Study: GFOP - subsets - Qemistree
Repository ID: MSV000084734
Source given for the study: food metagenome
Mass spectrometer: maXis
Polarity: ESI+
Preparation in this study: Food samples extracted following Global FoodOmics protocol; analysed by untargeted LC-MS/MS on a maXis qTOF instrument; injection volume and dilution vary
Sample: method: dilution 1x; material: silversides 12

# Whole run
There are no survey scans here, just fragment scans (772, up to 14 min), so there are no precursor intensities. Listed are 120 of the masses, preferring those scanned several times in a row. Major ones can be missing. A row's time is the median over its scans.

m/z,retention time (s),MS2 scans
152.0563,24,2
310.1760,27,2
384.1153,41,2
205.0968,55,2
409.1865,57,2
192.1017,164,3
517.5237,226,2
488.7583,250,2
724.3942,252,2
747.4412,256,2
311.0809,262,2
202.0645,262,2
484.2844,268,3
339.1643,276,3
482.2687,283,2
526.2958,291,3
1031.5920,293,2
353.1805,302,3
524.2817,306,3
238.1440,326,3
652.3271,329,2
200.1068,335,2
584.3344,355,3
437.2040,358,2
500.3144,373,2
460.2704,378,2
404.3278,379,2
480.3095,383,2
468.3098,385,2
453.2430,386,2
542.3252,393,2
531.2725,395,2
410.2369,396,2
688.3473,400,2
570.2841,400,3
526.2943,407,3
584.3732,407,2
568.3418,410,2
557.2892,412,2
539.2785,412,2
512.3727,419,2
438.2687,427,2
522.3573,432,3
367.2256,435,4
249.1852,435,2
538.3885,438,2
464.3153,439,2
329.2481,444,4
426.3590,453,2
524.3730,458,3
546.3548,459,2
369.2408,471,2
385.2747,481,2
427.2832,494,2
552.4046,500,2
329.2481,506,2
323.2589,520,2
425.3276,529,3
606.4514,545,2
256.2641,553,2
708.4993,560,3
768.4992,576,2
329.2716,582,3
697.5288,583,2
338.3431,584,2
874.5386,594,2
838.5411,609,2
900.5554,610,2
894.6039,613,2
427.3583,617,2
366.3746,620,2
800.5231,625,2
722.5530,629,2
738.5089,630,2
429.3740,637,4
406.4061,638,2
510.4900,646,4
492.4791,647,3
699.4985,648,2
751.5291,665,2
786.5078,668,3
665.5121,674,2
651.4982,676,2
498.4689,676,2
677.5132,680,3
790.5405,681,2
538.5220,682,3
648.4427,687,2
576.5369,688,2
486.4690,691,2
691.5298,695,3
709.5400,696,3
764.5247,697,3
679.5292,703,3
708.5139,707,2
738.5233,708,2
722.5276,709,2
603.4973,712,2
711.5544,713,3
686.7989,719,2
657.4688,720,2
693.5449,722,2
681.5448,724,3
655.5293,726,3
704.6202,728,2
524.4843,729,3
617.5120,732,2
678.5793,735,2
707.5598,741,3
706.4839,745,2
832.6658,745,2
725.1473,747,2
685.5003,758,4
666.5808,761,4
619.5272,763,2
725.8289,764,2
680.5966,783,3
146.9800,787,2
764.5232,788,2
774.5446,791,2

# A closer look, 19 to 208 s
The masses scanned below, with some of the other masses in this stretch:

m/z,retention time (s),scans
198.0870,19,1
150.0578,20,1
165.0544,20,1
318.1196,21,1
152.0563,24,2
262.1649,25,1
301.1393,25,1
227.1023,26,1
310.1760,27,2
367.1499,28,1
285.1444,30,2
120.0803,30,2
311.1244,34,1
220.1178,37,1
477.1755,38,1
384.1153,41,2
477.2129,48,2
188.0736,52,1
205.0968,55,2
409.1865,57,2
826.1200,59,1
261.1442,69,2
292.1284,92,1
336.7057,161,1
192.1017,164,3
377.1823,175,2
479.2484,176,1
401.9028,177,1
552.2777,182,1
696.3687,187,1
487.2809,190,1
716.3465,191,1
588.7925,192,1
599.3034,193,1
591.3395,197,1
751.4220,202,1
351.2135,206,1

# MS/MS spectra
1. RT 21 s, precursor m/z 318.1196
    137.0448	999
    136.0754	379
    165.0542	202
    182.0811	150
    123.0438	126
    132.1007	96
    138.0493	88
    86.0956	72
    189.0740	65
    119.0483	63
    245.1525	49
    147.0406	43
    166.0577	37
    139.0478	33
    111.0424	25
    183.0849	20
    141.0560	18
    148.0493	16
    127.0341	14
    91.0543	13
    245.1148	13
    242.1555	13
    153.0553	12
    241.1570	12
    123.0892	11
Small ions: 86.0956 C5H12N+.

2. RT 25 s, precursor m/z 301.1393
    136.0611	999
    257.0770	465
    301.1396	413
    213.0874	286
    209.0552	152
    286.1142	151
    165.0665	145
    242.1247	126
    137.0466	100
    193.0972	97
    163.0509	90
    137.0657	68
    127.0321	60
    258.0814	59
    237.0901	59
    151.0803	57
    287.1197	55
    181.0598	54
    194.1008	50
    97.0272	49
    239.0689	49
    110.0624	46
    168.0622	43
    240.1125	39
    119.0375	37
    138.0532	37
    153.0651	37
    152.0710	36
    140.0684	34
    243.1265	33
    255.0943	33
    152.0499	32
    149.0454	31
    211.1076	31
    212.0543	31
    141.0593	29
Ion C13H21N2O6+, likely [M+H]+ of C13H20N2O6; structure open. Confidence 0.91. Class: Carboxylic acids and derivatives. A better scan would help confirm this.
Fragment ions: 97.0272 = C5H5O2+; 136.0611 = C4H10NO4+; 137.0466 = C7H7NO2+•; 163.0509 = C8H7N2O2+; 165.0665 = C8H9N2O2+; 181.0598 = C8H9N2O3+; 193.0972 = C10H13N2O2+; 194.1008 = C7H16NO5+; 213.0874 = C9H13N2O4+ (loss of C4H8O2); 242.1247 = C11H18N2O4+•; 257.0770 = C10H13N2O6+ (loss of C3H8); 286.1142 = C12H18N2O6+•; 301.1396 = C13H21N2O6+ (precursor)

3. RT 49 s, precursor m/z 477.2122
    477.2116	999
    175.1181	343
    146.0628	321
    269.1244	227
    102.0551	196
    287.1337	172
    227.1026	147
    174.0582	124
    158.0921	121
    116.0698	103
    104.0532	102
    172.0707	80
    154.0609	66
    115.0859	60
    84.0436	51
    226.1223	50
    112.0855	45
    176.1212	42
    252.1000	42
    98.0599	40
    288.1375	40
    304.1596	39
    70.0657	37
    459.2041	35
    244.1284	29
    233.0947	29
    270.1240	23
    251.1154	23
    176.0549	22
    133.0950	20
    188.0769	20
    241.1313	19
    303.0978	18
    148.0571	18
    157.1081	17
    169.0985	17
Ion C18H33N6O7S+, likely [M+H]+ of C18H32N6O7S; structure open. Confidence 0.99. Class: Polypeptides.
Possible structures for C18H32N6O7S [M+H]+ (probability): CSCCC(NC(C)=O)C(=O)NC(CCC(=O)O)C(=O)NC(CCCNC(=N)N)C(=O)O (in silico), p=0.19; none of these, p=0.81
Fragment ions: 70.0657 = C4H8N+; 84.0436 = C4H6NO+; 98.0599 = C5H8NO+; 102.0551 = C4H8NO2+; 104.0532 = C4H10NS+; 115.0859 = C5H11N2O+; 116.0698 = C5H10NO2+; 146.0628 = C6H12NOS+; 154.0609 = C6H8N3O2+; 157.1081 = C6H13N4O+; 158.0921 = C6H12N3O2+; 172.0707 = C6H10N3O3+; 174.0582 = C7H12NO2S+; 175.1181 = C6H15N4O2+; 176.0549 = C6H10NO5+; 188.0769 = C5H10N5O3+; 241.1313 = C7H21N4O3S+; 244.1284 = C10H18N3O4+; 269.1244 = C11H17N4O4+; 459.2041 = C18H31N6O6S+ (loss of H2O); 477.2116 = C18H33N6O7S+ (precursor)

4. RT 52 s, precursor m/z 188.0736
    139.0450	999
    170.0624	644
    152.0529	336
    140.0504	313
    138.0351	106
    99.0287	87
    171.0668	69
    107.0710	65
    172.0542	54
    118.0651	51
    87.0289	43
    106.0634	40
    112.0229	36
Ion C8H14NO2S+, likely [M+H]+ of C8H13NO2S; structure open. Confidence 0.93. Class: Azoles.
Fragment ions: 118.0651 = C8H8N+; 139.0450 = C7H9NS+•; 152.0529 = C8H10NS+ (loss of 2 H2O); 170.0624 = C8H12NOS+ (loss of H2O)

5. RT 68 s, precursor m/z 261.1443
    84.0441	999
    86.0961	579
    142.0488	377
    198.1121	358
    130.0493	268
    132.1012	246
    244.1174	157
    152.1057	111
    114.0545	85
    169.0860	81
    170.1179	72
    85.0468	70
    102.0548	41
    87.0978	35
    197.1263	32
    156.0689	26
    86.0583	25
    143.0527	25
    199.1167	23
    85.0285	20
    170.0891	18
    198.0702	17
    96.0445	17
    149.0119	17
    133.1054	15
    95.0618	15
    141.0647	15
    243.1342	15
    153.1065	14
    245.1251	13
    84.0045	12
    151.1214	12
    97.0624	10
[M+H]+ of C11H20N2O5: gamma-Glutamylleucine, CC(C)CC(NC(=O)CCC(N)C(=O)O)C(=O)O, or an isomer much like it. Confidence 0.91.
Possible structures for C11H20N2O5 [M+H]+ (probability): gamma-Glutamylleucine, CC(C)CC(NC(=O)CCC(N)C(=O)O)C(=O)O, p=0.48; gamma-Glu-Ile, CCC(C)C(NC(=O)CCC(N)C(=O)O)C(=O)O, p=0.05; CC(C)CC(NC(CCC(N)=O)C(=O)O)C(=O)O, p=0.04; Glu-Leu, CC(C)CC(NC(=O)C(N)CCC(=O)O)C(=O)O, p=0.03; none of these, p=0.40
Fragment ions: 84.0441 = C4H6NO+; 86.0961 = C5H12N+; 102.0548 = C4H8NO2+; 114.0545 = C5H8NO2+; 130.0493 = C5H8NO3+; 132.1012 = C6H14NO2+; 142.0488 = C6H8NO3+; 152.1057 = C9H14NO+; 169.0860 = C9H13O3+ (loss of C2H8N2O2); 170.1179 = C9H16NO2+ (loss of C2H5NO3); 198.1121 = C10H16NO3+ (loss of CH5NO2); 244.1174 = C11H18NO5+ (loss of NH3)

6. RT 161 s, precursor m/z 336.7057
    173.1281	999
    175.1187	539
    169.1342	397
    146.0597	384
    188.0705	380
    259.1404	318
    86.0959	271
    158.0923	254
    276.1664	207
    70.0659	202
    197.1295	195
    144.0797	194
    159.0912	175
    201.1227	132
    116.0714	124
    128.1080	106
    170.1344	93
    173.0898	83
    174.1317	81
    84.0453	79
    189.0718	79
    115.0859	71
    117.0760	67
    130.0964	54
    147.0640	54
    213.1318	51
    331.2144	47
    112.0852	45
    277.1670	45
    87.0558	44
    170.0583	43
Small ions: 130.0964 C5H12N3O+, 116.0714 C5H10NO2+, 115.0859 C5H11N2O+, 86.0959 C5H12N+, 84.0453 C4H6NO+, 70.0659 C4H8N+. Often a marker: 86.0959 (leucine or isoleucine immonium), 70.0659 (proline immonium); isomers are possible.

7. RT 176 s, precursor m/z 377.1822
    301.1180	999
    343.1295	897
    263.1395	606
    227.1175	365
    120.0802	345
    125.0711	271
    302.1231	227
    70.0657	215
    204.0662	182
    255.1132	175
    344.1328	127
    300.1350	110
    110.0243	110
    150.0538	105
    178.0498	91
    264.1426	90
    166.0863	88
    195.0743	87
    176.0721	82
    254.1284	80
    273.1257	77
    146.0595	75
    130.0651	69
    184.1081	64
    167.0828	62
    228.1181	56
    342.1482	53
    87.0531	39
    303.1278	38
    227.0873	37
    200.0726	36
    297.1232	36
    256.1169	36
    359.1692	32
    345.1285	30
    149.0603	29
[M+H]+ of C18H24N4O5; a weak lead is Asn-Pro-Phe, NC(=O)CC(N)C(=O)N1CCCC1C(=O)NC(Cc1ccccc1)C(=O)O or something close to it. Confidence 0.67.
Fragment ions: 70.0657 = C4H8N+; 110.0243 = C5H4NO2+; 120.0802 = C8H10N+; 125.0711 = C6H9N2O+; 130.0651 = C9H8N+; 146.0595 = C9H8NO+; 150.0538 = C8H8NO2+; 166.0863 = C9H12NO2+; 178.0498 = C9H8NO3+; 184.1081 = C8H14N3O2+; 204.0662 = C11H10NO3+; 227.1175 = C14H15N2O+; 254.1284 = C15H16N3O+; 255.1132 = C15H15N2O2+; 263.1395 = C14H19N2O3+; 300.1350 = C16H18N3O3+ (loss of C2H7NO2); 301.1180 = C16H17N2O4+ (loss of C2H8N2O)

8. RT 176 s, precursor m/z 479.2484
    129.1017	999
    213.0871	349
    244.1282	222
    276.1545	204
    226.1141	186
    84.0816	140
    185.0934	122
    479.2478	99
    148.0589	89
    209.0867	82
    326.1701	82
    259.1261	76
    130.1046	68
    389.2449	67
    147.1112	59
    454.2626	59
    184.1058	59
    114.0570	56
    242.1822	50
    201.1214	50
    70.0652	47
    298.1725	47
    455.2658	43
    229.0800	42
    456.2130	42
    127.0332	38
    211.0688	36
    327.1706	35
Tentative composition C23H35N4O7+. This spectrum alone may not be enough to confirm it. Confidence 0.57.
Fragment ions: 70.0652 = C4H8N+; 84.0816 = C5H10N+; 129.1017 = C6H13N2O+; 185.0934 = C11H11N3+•; 209.0867 = C5H13N4O5+; 213.0871 = C9H13N2O4+; 229.0800 = C9H13N2O5+; 244.1282 = C10H18N3O4+; 259.1261 = C6H19N4O7+; 276.1545 = C11H22N3O5+; 326.1701 = C15H24N3O5+; 389.2449 = C22H33N2O4+ (loss of CH2N2O3); 479.2478 = C23H35N4O7+ (precursor)

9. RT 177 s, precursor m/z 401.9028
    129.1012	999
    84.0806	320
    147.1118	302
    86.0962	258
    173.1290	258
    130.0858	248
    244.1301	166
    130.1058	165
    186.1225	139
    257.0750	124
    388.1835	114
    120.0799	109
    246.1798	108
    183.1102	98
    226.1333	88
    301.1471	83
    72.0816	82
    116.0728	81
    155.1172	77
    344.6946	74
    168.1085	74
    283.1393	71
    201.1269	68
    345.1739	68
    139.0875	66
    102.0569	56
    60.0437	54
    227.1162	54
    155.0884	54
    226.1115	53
Small ions: 147.1118 C6H15N2O2+, 139.0875 C7H11N2O+, 86.0962 C5H12N+, 84.0806 C5H10N+, 72.0816 C4H10N+, 60.0437 C2H6NO+. Often a marker: 86.0962 (leucine or isoleucine immonium), 84.0806 (lysine or pipecolate immonium); isomers are possible.

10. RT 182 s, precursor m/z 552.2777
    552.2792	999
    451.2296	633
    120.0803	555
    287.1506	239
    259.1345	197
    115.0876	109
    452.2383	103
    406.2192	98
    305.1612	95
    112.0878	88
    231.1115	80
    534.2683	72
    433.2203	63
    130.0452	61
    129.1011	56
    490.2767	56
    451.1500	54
Tentative composition C24H38N7O8+. Another ion of the same compound would help confirm this. Confidence 0.65.
Fragment ions: 120.0803 = C8H10N+; 231.1115 = C13H15N2O2+; 287.1506 = C15H19N4O2+; 406.2192 = C18H28N7O4+; 433.2203 = C20H29N6O5+; 451.2296 = C20H31N6O6+; 490.2767 = C23H36N7O5+ (loss of CH2O3); 534.2683 = C24H36N7O7+ (loss of H2O); 552.2792 = C24H38N7O8+ (precursor)

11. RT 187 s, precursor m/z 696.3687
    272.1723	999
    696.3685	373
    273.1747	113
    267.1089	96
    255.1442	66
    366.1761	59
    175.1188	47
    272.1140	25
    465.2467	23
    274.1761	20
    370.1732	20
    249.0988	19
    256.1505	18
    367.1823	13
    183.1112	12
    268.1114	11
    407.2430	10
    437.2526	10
Level 4: C39H46FN7O4 | [M+H]+.
Fragment ions: 175.1188 = C6H15N4O2+; 267.1089 = C11H15N4O4+; 696.3685 = C39H47FN7O4+ (precursor)

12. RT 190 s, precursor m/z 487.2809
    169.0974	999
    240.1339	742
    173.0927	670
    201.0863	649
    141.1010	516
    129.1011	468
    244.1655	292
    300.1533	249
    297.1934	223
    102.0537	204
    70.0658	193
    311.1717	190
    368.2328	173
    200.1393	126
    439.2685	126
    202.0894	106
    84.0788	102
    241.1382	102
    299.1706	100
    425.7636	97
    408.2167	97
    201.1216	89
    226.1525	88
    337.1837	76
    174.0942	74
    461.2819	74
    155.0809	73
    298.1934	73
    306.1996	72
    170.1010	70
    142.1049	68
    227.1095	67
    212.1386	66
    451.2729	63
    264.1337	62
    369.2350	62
Small ions: 102.0537 C4H8NO2+, 70.0658 C4H8N+. Often a marker: 70.0658 (proline immonium); isomers are possible. Ranked ion formulas (unconfirmed): C27H39N2O6+ 0.25.

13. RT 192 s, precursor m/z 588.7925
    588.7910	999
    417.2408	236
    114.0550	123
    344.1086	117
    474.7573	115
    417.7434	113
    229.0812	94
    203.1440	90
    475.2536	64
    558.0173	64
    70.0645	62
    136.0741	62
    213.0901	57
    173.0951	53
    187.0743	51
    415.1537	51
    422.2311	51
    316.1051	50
Small ions: 114.0550 C5H8NO2+, 70.0645 C4H8N+. Often a marker: 70.0645 (proline immonium); isomers are possible.

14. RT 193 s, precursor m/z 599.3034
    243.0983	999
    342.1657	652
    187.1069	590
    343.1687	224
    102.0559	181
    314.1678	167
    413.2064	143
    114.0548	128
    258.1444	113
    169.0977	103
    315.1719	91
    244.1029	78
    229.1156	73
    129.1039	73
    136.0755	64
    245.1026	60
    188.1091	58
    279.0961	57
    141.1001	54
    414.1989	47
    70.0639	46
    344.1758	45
Small ions: 114.0548 C5H8NO2+, 102.0559 C4H8NO2+.

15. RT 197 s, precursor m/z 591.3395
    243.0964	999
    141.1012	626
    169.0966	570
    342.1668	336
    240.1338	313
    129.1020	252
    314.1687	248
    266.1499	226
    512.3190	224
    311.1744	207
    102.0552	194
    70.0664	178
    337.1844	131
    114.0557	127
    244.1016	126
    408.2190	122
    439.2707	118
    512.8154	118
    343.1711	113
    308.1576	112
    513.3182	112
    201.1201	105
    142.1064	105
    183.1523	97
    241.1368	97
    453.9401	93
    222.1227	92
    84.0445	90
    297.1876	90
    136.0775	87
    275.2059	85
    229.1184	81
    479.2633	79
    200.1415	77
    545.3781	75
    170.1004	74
Small ions: 114.0557 C5H8NO2+, 102.0552 C4H8NO2+, 84.0445 C4H6NO+.

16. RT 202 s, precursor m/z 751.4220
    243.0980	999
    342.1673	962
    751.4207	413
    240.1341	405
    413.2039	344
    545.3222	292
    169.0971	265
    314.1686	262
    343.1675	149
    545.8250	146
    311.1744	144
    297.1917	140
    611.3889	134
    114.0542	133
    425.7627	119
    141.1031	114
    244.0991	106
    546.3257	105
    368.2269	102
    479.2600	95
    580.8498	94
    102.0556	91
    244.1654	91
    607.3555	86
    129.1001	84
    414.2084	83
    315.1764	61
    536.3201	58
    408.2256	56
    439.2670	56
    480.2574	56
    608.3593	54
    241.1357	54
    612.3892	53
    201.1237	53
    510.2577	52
Small ions: 141.1031 C7H13N2O+, 114.0542 C5H8NO2+, 102.0556 C4H8NO2+.

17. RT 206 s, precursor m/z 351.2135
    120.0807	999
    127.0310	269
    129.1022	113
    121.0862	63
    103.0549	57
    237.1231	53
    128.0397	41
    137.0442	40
Small ions: 120.0807 C8H10N+, 103.0549 C8H7+. Often a marker: 120.0807 (phenylalanine immonium); isomers are possible. Ranked ion formulas (unconfirmed): C15H31N2O7+ 0.13.

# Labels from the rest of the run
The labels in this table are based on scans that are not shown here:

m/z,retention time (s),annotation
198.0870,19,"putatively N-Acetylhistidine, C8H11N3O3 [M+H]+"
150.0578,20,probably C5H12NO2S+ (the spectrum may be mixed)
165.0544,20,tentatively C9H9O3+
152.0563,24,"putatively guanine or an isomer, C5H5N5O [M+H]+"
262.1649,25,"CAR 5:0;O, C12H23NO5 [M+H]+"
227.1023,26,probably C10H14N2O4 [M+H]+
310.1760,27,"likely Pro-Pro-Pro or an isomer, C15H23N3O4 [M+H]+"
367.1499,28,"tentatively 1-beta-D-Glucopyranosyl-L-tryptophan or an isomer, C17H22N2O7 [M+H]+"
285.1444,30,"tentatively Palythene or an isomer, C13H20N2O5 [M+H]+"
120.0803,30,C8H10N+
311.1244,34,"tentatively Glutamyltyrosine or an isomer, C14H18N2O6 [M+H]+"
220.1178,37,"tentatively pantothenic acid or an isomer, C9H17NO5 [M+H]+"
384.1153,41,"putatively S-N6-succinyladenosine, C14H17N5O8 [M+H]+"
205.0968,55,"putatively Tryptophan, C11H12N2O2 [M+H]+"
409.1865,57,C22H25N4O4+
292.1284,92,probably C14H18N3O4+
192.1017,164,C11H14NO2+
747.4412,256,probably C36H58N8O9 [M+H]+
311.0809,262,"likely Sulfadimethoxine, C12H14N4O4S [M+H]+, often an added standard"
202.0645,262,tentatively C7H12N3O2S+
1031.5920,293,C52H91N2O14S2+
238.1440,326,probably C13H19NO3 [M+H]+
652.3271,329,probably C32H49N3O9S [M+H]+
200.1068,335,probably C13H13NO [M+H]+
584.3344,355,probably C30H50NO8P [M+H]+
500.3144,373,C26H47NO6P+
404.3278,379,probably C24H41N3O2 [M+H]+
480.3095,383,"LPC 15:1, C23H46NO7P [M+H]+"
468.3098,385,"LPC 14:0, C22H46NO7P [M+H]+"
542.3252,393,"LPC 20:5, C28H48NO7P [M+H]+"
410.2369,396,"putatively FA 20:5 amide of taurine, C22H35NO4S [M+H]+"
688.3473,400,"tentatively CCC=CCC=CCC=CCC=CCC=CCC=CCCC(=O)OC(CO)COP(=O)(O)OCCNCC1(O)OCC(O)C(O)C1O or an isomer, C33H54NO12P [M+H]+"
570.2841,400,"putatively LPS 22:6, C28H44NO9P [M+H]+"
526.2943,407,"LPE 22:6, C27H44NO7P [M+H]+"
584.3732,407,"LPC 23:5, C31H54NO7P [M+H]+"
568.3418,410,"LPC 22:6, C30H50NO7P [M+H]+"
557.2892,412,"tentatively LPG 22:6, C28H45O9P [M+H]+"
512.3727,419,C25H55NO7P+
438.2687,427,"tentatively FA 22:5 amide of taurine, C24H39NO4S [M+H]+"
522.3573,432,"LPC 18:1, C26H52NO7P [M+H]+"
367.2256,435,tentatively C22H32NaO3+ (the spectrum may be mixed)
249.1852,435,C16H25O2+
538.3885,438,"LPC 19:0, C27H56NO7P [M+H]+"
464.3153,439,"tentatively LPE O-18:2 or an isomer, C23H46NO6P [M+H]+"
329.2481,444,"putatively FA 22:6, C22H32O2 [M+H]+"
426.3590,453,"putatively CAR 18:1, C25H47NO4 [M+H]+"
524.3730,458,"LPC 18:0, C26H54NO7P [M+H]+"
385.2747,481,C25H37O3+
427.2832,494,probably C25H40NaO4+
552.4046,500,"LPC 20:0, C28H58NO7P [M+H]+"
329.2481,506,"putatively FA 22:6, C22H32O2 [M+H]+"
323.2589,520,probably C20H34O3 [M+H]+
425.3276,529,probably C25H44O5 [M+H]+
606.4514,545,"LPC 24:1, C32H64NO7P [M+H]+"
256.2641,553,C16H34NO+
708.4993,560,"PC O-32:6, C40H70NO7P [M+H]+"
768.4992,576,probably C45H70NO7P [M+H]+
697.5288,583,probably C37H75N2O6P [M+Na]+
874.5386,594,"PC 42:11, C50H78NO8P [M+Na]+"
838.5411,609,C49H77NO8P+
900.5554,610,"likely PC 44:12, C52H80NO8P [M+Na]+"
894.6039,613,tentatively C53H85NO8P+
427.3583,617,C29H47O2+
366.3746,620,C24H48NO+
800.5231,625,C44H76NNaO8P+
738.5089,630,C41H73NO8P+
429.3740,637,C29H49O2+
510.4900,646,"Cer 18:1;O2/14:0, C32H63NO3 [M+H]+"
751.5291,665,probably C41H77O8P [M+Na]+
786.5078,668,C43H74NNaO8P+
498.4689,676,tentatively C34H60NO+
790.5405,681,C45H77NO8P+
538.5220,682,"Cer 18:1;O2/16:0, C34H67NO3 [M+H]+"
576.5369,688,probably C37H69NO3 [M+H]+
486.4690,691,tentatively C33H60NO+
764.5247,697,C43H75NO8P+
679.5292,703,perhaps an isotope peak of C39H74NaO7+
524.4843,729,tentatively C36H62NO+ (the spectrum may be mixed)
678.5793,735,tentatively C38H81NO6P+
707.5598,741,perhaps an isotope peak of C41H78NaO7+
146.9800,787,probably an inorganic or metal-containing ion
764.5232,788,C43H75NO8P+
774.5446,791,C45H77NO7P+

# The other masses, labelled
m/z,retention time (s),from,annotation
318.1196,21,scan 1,not assigned
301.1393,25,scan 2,probably C13H20N2O6 [M+H]+
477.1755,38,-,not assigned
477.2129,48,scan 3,probably C18H32N6O7S [M+H]+
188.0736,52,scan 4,probably C8H13NO2S [M+H]+
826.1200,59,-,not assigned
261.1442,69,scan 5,"gamma-Glutamylleucine or an isomer, C11H20N2O5 [M+H]+"
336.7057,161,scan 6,not assigned
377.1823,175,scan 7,"tentatively Asn-Pro-Phe or an isomer, C18H24N4O5 [M+H]+"
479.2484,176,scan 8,tentatively C23H35N4O7+
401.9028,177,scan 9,not assigned
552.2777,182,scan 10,tentatively C24H38N7O8+
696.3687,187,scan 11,probably C39H46FN7O4 [M+H]+
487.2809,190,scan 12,not assigned
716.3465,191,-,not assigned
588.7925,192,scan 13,not assigned
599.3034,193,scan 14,not assigned
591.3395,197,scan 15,not assigned
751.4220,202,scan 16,not assigned
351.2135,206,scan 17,not assigned
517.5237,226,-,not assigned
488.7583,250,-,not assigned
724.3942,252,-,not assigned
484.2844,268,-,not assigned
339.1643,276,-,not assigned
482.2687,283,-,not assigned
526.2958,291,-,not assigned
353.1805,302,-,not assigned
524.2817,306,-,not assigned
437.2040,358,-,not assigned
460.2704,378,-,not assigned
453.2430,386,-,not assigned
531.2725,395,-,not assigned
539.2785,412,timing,probably [M+H-H2O]+ of the molecule that gives 557.2892 (tentatively LPG 22:6)
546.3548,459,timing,probably [M+Na]+ of the molecule that gives 524.3730 (LPC 18:0)
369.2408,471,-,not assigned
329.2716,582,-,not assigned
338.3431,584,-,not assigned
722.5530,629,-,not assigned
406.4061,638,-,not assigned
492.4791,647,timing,probably [M+H-H2O]+ of the molecule that gives 510.4900 (Cer 18:1;O2/14:0)
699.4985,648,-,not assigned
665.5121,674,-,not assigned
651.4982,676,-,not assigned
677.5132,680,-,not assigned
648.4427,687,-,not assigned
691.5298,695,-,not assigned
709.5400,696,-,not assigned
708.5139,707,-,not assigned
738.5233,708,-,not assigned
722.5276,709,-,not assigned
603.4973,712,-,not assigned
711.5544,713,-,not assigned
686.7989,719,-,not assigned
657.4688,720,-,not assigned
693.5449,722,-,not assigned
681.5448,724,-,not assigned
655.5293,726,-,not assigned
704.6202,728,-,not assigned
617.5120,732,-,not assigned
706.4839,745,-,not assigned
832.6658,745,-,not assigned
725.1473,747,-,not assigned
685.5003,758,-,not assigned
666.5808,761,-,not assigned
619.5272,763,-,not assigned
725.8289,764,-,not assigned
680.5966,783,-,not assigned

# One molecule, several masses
- At 412 s, 2 masses probably come from one molecule, tentatively LPG 22:6 (C28H45O9P): 557.2892 [M+H]+ and 539.2785 [M+H-H2O]+.
- At 458 s, 2 masses probably come from one molecule, LPC 18:0 (C26H54NO7P): 524.3730 [M+H]+ and 546.3548 [M+Na]+.
- At 646 s, 2 masses probably come from one molecule, Cer 18:1;O2/14:0 (C32H63NO3): 510.4900 [M+H]+ and 492.4791 [M+H-H2O]+.